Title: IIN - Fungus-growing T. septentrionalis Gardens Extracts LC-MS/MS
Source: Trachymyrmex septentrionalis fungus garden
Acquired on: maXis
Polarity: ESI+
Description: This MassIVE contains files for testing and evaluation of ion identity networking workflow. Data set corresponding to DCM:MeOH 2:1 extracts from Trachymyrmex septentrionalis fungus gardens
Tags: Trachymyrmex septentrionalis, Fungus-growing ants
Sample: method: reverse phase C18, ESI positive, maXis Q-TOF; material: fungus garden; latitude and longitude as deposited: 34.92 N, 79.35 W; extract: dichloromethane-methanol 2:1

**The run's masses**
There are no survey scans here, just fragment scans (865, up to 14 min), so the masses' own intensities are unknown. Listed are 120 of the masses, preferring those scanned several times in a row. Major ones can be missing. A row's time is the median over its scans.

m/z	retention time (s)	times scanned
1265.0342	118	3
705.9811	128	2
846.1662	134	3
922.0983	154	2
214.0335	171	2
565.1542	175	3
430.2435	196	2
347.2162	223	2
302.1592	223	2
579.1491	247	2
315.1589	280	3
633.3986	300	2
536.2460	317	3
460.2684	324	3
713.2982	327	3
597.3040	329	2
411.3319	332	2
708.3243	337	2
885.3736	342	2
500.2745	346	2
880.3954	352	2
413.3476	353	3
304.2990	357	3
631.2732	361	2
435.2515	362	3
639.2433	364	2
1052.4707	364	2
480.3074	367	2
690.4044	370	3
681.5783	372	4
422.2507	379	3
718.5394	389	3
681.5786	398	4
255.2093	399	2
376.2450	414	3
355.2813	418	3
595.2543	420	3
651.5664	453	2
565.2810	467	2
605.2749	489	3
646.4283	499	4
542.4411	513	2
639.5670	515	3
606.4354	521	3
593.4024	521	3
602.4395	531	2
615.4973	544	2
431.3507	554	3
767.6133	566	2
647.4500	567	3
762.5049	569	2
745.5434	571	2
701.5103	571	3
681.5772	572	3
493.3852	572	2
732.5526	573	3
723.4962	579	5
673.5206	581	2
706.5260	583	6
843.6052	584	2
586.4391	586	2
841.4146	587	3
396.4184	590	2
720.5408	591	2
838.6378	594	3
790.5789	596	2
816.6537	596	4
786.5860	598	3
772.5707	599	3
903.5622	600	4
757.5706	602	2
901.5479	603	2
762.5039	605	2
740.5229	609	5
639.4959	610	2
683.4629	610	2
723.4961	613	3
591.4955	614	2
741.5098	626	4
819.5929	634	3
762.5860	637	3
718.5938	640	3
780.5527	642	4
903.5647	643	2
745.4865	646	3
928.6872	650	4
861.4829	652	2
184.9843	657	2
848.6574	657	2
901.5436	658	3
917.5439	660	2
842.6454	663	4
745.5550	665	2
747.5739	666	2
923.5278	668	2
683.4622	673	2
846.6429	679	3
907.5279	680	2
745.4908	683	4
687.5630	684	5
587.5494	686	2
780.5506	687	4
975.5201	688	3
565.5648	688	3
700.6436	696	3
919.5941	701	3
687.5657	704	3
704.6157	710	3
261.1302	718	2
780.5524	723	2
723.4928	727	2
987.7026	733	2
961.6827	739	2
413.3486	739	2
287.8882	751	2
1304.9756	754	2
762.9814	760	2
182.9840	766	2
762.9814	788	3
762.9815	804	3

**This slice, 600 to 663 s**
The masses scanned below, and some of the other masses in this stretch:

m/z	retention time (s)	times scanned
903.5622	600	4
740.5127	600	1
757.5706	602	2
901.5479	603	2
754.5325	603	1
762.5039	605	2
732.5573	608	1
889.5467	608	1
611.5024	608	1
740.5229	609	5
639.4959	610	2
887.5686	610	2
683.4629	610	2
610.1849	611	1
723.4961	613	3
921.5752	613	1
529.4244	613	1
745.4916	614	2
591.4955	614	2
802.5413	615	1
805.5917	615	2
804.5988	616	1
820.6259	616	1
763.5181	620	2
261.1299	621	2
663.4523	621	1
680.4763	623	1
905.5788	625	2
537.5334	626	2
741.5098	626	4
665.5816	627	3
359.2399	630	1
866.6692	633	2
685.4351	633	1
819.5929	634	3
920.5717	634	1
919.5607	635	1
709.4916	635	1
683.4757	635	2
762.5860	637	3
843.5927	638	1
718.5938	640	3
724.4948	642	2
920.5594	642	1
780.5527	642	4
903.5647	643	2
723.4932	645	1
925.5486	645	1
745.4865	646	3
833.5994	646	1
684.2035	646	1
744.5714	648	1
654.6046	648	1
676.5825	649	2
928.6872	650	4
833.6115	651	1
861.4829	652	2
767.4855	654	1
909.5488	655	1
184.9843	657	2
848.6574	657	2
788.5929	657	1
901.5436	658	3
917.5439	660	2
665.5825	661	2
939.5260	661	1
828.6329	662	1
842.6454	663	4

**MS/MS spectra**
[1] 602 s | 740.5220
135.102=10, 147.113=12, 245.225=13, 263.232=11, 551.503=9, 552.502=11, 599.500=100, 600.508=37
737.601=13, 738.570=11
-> phosphatidylethanolamine; PE 36:4; C41H74NO8P; [M+H]+.
Peaks: 135.102: C6H15O3+; 245.225: C18H29+; 551.503: C35H67O4+; 552.502: C34H66NO4+; 599.500: C39H67O4+; 600.508: C35H71NO4P+

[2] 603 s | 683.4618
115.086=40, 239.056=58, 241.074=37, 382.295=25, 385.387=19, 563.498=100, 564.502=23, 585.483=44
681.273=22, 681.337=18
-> Tentatively the lipid PA 33:1 (C36H69O8P, [M+Na]+).

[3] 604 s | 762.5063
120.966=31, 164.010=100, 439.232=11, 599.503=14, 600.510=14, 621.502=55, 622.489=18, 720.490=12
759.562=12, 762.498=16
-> Appears at about the same time as scan 1, and together they fit one molecule, C41H74NO8P, as [M+H]+ there and [M+Na]+ here. That would make the ion C41H74NNaO8P+.
Peaks: 622.489: C35H70NNaO4P+; 720.490: C39H72NNaO7P+; 762.498: C41H74NNaO8P+ (precursor)

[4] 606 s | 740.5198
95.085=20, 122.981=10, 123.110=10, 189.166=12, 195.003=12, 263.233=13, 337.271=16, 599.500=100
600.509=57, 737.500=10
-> Fragments are those of a phosphatidylethanolamine. Mass fits PE 36:4, C41H74NO8P, as [M+H]+.
Peaks: 95.085: C7H11+; 337.271: C21H37O3+; 599.500: C39H67O4+; 600.509: C35H71NO4P+

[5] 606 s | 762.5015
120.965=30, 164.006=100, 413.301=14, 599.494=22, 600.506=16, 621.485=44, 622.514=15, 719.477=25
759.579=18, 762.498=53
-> Comes out with scan 1, and the two masses fit one molecule, C41H74NO8P, as [M+H]+ there and [M+Na]+ here. So this ion is probably C41H74NNaO8P+.

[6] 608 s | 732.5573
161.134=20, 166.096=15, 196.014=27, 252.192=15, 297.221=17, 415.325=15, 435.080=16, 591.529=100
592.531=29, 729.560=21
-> [M+H]+ of PE 35:1, C40H78NO8P (rule-based lipid annotation).
Peaks: 196.014: C8H7NO3P+

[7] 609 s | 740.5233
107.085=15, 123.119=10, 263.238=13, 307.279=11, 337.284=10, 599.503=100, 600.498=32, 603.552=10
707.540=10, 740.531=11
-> Level 3: PE 36:4 | C41H74NO8P | [M+H]+.
Peaks: 107.085: C8H11+; 263.238: C18H31O+; 337.284: C18H42O3P+; 599.503: C39H67O4+; 600.498: C38H66NO4+

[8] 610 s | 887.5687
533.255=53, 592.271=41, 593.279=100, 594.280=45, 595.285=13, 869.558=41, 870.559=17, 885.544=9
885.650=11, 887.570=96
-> Ion C55H75N4O6+, likely [M+H]+ of C55H74N4O6; structure open. Class: Tetrapyrroles and derivatives.
Peaks: 533.255: C33H33N4O3+; 592.271: C37H38NO6+; 593.279: C35H37N4O5+; 869.558: C55H73N4O5+; 887.570: C55H75N4O6+ (precursor)

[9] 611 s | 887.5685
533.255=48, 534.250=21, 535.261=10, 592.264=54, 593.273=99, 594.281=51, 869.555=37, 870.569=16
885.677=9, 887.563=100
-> Ion C55H75N4O6+, likely [M+H]+ of C55H74N4O6; structure open. Class: Tetrapyrroles and derivatives.
Peaks: 533.255: C33H33N4O3+; 592.264: C37H38NO6+; 593.273: C35H37N4O5+; 594.281: C37H40NO6+; 869.555: C55H73N4O5+; 887.563: C55H75N4O6+ (precursor)

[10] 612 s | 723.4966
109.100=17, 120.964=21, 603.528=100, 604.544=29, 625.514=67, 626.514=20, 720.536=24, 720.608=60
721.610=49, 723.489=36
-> Probably PA 36:2, C39H73O8P, as [M+Na]+. This scan alone may not settle the call.
Peaks: 109.100: C8H13+; 625.514: C39H70NaO4+; 723.489: C39H73NaO8P+ (precursor)

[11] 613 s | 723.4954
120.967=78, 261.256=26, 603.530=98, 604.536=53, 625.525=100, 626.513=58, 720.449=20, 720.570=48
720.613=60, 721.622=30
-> Best ion formula, uncertain: C39H73NaO8P+.

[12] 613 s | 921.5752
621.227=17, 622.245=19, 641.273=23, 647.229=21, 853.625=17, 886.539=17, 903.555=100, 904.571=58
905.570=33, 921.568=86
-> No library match. Formula: undetermined. Losses from the precursor: H2O + NH3 to 886.539.

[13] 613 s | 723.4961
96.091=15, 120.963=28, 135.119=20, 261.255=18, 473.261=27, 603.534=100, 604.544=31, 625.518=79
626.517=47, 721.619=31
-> Tentatively the lipid PA 36:2 (C39H73O8P, [M+Na]+).
Peaks: 473.261: C22H43NaO7P+; 603.534: C37H72NaO4+; 625.518: C39H70NaO4+

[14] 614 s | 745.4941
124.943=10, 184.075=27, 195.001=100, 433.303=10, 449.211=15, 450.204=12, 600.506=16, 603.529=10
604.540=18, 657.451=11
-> Best ion formula, uncertain: C38H75NaO10P+.
Peaks: 195.001: C3H9NaO6P+; 433.303: C21H47NaO5P+; 603.529: C37H72NaO4+

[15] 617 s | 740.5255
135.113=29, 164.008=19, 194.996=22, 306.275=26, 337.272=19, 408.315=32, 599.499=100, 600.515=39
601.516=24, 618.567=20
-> [M+H]+ of PE 36:4, C41H74NO8P (rule-based lipid annotation).
Peaks: 337.272: C21H37O3+; 599.499: C39H67O4+; 601.516: C39H69O4+

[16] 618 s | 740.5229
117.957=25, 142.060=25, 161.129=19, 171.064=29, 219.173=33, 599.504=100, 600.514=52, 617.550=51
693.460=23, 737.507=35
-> Fragments are those of a phosphatidylethanolamine. Mass fits PE 36:4, C41H74NO8P, as [M+H]+. Only the total of carbons and double bonds is known.
Peaks: 171.064: C8H11O4+; 219.173: C15H23O+; 599.504: C39H67O4+; 617.550: C40H73O4+

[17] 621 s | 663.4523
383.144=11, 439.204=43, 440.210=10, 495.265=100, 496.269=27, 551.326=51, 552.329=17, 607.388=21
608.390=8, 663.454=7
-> [M+H]+, C42H63O4P, CC(C)(C)c1ccc(OP(=O)(Oc2ccc(C(C)(C)C)cc2C(C)(C)C)Oc2ccc(C(C)(C)C)cc2C(C)(C)C)c(C(C)(C)C)c1, Tris(2,4-di-tert-butylphenyl)phosphate [level 2]. Belongs to Organic acids and derivatives > Organic phosphoric acids and derivatives.
Peaks: 439.204: C26H32O4P+; 495.265: C30H40O4P+; 551.326: C34H48O4P+; 607.388: C38H56O4P+; 663.454: C42H64O4P+ (precursor)

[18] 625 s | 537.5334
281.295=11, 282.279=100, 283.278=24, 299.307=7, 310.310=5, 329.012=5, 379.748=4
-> Tentatively N-[2-(hexadecanoylamino)ethyl]hexadecanamide, CCCCCCCCCCCCCCCC(=O)NCCNC(=O)CCCCCCCCCCCCCCC or a related isomer (C34H68N2O2, [M+H]+). Class: Fatty Acyls. This scan alone may not settle the call.
Peaks: 281.295: C18H37N2+; 282.279: C18H36NO+; 299.307: C18H39N2O+; 310.310: C20H40NO+

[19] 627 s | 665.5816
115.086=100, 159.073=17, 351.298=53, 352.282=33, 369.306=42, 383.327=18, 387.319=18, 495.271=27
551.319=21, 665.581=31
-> Best ion formula, uncertain: C40H77N2O5+.
Possible structures for C40H76N2O5 [M+H]+ (probability): CCCCCCCCCC=CCCCCCCCC(=O)OC(CCCCCCCC)CCCCCCC(=O)NC(CCCN)C(=O)O: 0.15; CCCCCCCCCCCCCC(CC(=O)NC(CCCN)C(=O)O)OC(=O)CCCCCCCCCC1CC1CCCCCC: 0.13; CCCCCCCCC=CCCCCCCCC(=O)OC(CCCCCCCC)CCCCCCCC(=O)NC(CCCN)C(=O)O: 0.05; none of these: 0.67
Peaks: 115.086: C5H11N2O+; 351.298: C21H39N2O2+; 352.282: C21H38NO3+; 383.327: C22H43N2O3+; 387.319: C21H43N2O4+; 665.581: C40H77N2O5+ (precursor)

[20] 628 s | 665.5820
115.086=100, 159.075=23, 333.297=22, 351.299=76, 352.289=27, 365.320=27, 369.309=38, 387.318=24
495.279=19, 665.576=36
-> Best ion formula, uncertain: C40H77N2O5+.
Possible structures for C40H76N2O5 [M+H]+ (probability): CCCCCCCCCCCCCC(CC(=O)NC(CCCN)C(=O)O)OC(=O)CCCCCCCCCC1CC1CCCCCC: 0.18; CCCCCCCCCC=CCCCCCCCC(=O)OC(CCCCCCCC)CCCCCCC(=O)NC(CCCN)C(=O)O: 0.13; CCCCCCCCC=CCCCCCCCC(=O)OC(CCCCCCCC)CCCCCCCC(=O)NC(CCCN)C(=O)O: 0.04; none of these: 0.65
Peaks: 115.086: C5H11N2O+; 159.075: C6H11N2O3+; 333.297: C19H41O4+; 351.299: C21H39N2O2+; 365.320: C27H41+; 369.309: C21H41N2O3+; 665.576: C40H77N2O5+ (precursor)

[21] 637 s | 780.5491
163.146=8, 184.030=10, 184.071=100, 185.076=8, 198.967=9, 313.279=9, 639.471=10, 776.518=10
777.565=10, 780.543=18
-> Lipid: PC 36:5 (C44H78NO8P, [M+H]+).
Peaks: 639.471: C37H68O6P+

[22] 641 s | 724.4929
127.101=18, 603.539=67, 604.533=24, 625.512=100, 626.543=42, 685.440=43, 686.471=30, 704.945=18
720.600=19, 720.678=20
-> Best ion formula, uncertain: C39H73NaO8P+. The selected precursor is its M+1 isotope peak.

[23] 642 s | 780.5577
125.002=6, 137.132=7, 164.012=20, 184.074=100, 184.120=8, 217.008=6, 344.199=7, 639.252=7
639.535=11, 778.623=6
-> Best ion formula, uncertain: C44H79NO8P+. This scan alone may not settle the call.
Peaks: 137.132: C10H17+; 639.535: C42H71O4+

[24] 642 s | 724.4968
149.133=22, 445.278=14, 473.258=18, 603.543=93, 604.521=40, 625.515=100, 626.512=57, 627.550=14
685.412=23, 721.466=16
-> Best ion formula, uncertain: C39H73NaO8P+. The selected precursor is its M+1 isotope peak.

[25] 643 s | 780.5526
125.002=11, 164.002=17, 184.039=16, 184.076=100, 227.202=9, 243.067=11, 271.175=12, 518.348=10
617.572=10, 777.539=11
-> Ion C44H79NO8P+, likely [M+H]+ of C44H78NO8P; structure open.
Peaks: 184.039: C11H6NO2+; 184.076: C12H10NO+

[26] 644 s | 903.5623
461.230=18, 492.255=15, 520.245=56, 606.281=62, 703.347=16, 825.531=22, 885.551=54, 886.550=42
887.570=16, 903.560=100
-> Best ion formula, uncertain: C55H75N4O7+. The call may need more than this one scan.
Peaks: 492.255: C33H34NO3+; 606.281: C38H40NO6+; 703.347: C42H47N4O6+; 825.531: C53H69N4O4+; 885.551: C55H73N4O6+; 903.560: C55H75N4O7+ (precursor)

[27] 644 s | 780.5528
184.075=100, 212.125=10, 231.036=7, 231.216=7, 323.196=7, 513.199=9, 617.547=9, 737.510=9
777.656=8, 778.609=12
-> Fragments are those of a phosphatidylcholine. Mass fits PC 36:5, C44H78NO8P, as [M+H]+. Only the total of carbons and double bonds is known.
Peaks: 184.075: C12H10NO+; 323.196: C15H32O5P+; 737.510: C42H74O8P+

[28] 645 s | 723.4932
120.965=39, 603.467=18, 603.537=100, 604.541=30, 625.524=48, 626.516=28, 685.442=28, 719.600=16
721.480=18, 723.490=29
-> Probably PA 36:2, C39H73O8P, as [M+Na]+.

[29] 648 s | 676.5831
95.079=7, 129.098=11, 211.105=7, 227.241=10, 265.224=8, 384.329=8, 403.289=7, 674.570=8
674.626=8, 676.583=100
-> Best ion formula, uncertain: C40H79NNaO5+. This ion alone may not settle the call.

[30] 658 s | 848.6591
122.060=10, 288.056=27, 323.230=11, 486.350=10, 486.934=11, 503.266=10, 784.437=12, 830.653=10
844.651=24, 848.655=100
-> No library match. Formula: undetermined. Losses from the precursor: H2O to 830.653.

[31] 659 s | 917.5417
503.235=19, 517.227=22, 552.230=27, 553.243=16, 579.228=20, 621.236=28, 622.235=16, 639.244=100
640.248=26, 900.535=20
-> Best ion formula, uncertain: C55H73N4O8+. Class: Tetrapyrroles and derivatives.
Peaks: 553.243: C32H33N4O5+; 579.228: C33H31N4O6+; 621.236: C35H33N4O7+; 639.244: C35H35N4O8+

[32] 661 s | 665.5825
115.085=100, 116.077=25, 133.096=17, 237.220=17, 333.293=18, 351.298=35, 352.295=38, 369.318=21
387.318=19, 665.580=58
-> Best ion formula, uncertain: C40H77N2O5+. This scan alone may not settle the call.

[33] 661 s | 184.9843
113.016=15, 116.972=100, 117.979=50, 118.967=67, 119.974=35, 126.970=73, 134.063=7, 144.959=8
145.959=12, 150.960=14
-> Likely inorganic or metal-containing ion.

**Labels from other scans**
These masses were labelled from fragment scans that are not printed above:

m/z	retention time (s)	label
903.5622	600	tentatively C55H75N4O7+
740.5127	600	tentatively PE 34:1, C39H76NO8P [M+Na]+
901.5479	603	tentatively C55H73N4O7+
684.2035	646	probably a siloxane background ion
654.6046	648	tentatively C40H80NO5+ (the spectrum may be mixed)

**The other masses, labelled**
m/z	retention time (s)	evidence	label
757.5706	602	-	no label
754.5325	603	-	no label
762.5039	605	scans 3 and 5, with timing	probably [M+Na]+ of the molecule that gives 740.5229 (PE 36:4)
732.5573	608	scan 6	PE 35:1, C40H78NO8P [M+H]+
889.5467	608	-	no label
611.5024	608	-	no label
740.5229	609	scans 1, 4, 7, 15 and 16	PE 36:4, C41H74NO8P [M+H]+
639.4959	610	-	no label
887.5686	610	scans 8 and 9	probably C55H74N4O6 [M+H]+
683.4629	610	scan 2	tentatively PA 33:1, C36H69O8P [M+Na]+
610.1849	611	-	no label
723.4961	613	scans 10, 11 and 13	likely PA 36:2, C39H73O8P [M+Na]+
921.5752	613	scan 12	no label
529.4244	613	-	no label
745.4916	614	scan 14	tentatively C38H75NaO10P+
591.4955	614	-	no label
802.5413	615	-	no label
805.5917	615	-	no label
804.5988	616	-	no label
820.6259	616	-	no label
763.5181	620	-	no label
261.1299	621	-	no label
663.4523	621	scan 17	putatively Tris(2,4-di-tert-butylphenyl)phosphate, C42H63O4P [M+H]+, usually a lab contaminant
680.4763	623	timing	probably [M+NH4]+ of the molecule that gives 663.4523 (putatively Tris(2,4-di-tert-butylphenyl)phosphate), usually a lab contaminant
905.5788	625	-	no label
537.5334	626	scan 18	tentatively N-[2-(hexadecanoylamino)ethyl]hexadecanamide or an isomer, C34H68N2O2 [M+H]+, usually a lab contaminant
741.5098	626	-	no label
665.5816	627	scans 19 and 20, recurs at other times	tentatively C40H77N2O5+ (perhaps background, or a peak's tail)
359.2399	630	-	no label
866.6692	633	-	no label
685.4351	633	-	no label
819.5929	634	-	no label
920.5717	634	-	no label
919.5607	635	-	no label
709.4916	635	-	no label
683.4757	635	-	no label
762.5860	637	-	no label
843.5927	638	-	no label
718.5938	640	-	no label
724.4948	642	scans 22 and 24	perhaps an isotope peak of C39H73NaO8P+
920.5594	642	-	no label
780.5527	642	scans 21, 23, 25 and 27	PC 36:5, C44H78NO8P [M+H]+
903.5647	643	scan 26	tentatively C55H75N4O7+
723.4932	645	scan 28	likely PA 36:2, C39H73O8P [M+Na]+
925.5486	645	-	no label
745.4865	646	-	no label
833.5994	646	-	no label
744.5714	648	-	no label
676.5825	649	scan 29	tentatively C40H79NNaO5+
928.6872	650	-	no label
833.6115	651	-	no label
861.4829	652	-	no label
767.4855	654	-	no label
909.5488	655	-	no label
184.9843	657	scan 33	probably an inorganic or metal-containing ion
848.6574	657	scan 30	no label
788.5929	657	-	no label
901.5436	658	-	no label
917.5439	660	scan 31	tentatively C55H73N4O8+
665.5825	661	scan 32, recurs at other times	tentatively C40H77N2O5+ (perhaps background, or a peak's tail)
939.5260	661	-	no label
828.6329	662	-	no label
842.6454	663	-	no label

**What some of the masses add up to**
- At 609 s, 2 masses probably come from one molecule, PE 36:4 (C41H74NO8P): 740.5229 [M+H]+ and 762.5039 [M+Na]+.
- At 621 s, 2 masses probably come from one molecule, putatively Tris(2,4-di-tert-butylphenyl)phosphate (C42H63O4P), usually a lab contaminant: 663.4523 [M+H]+ and 680.4763 [M+NH4]+.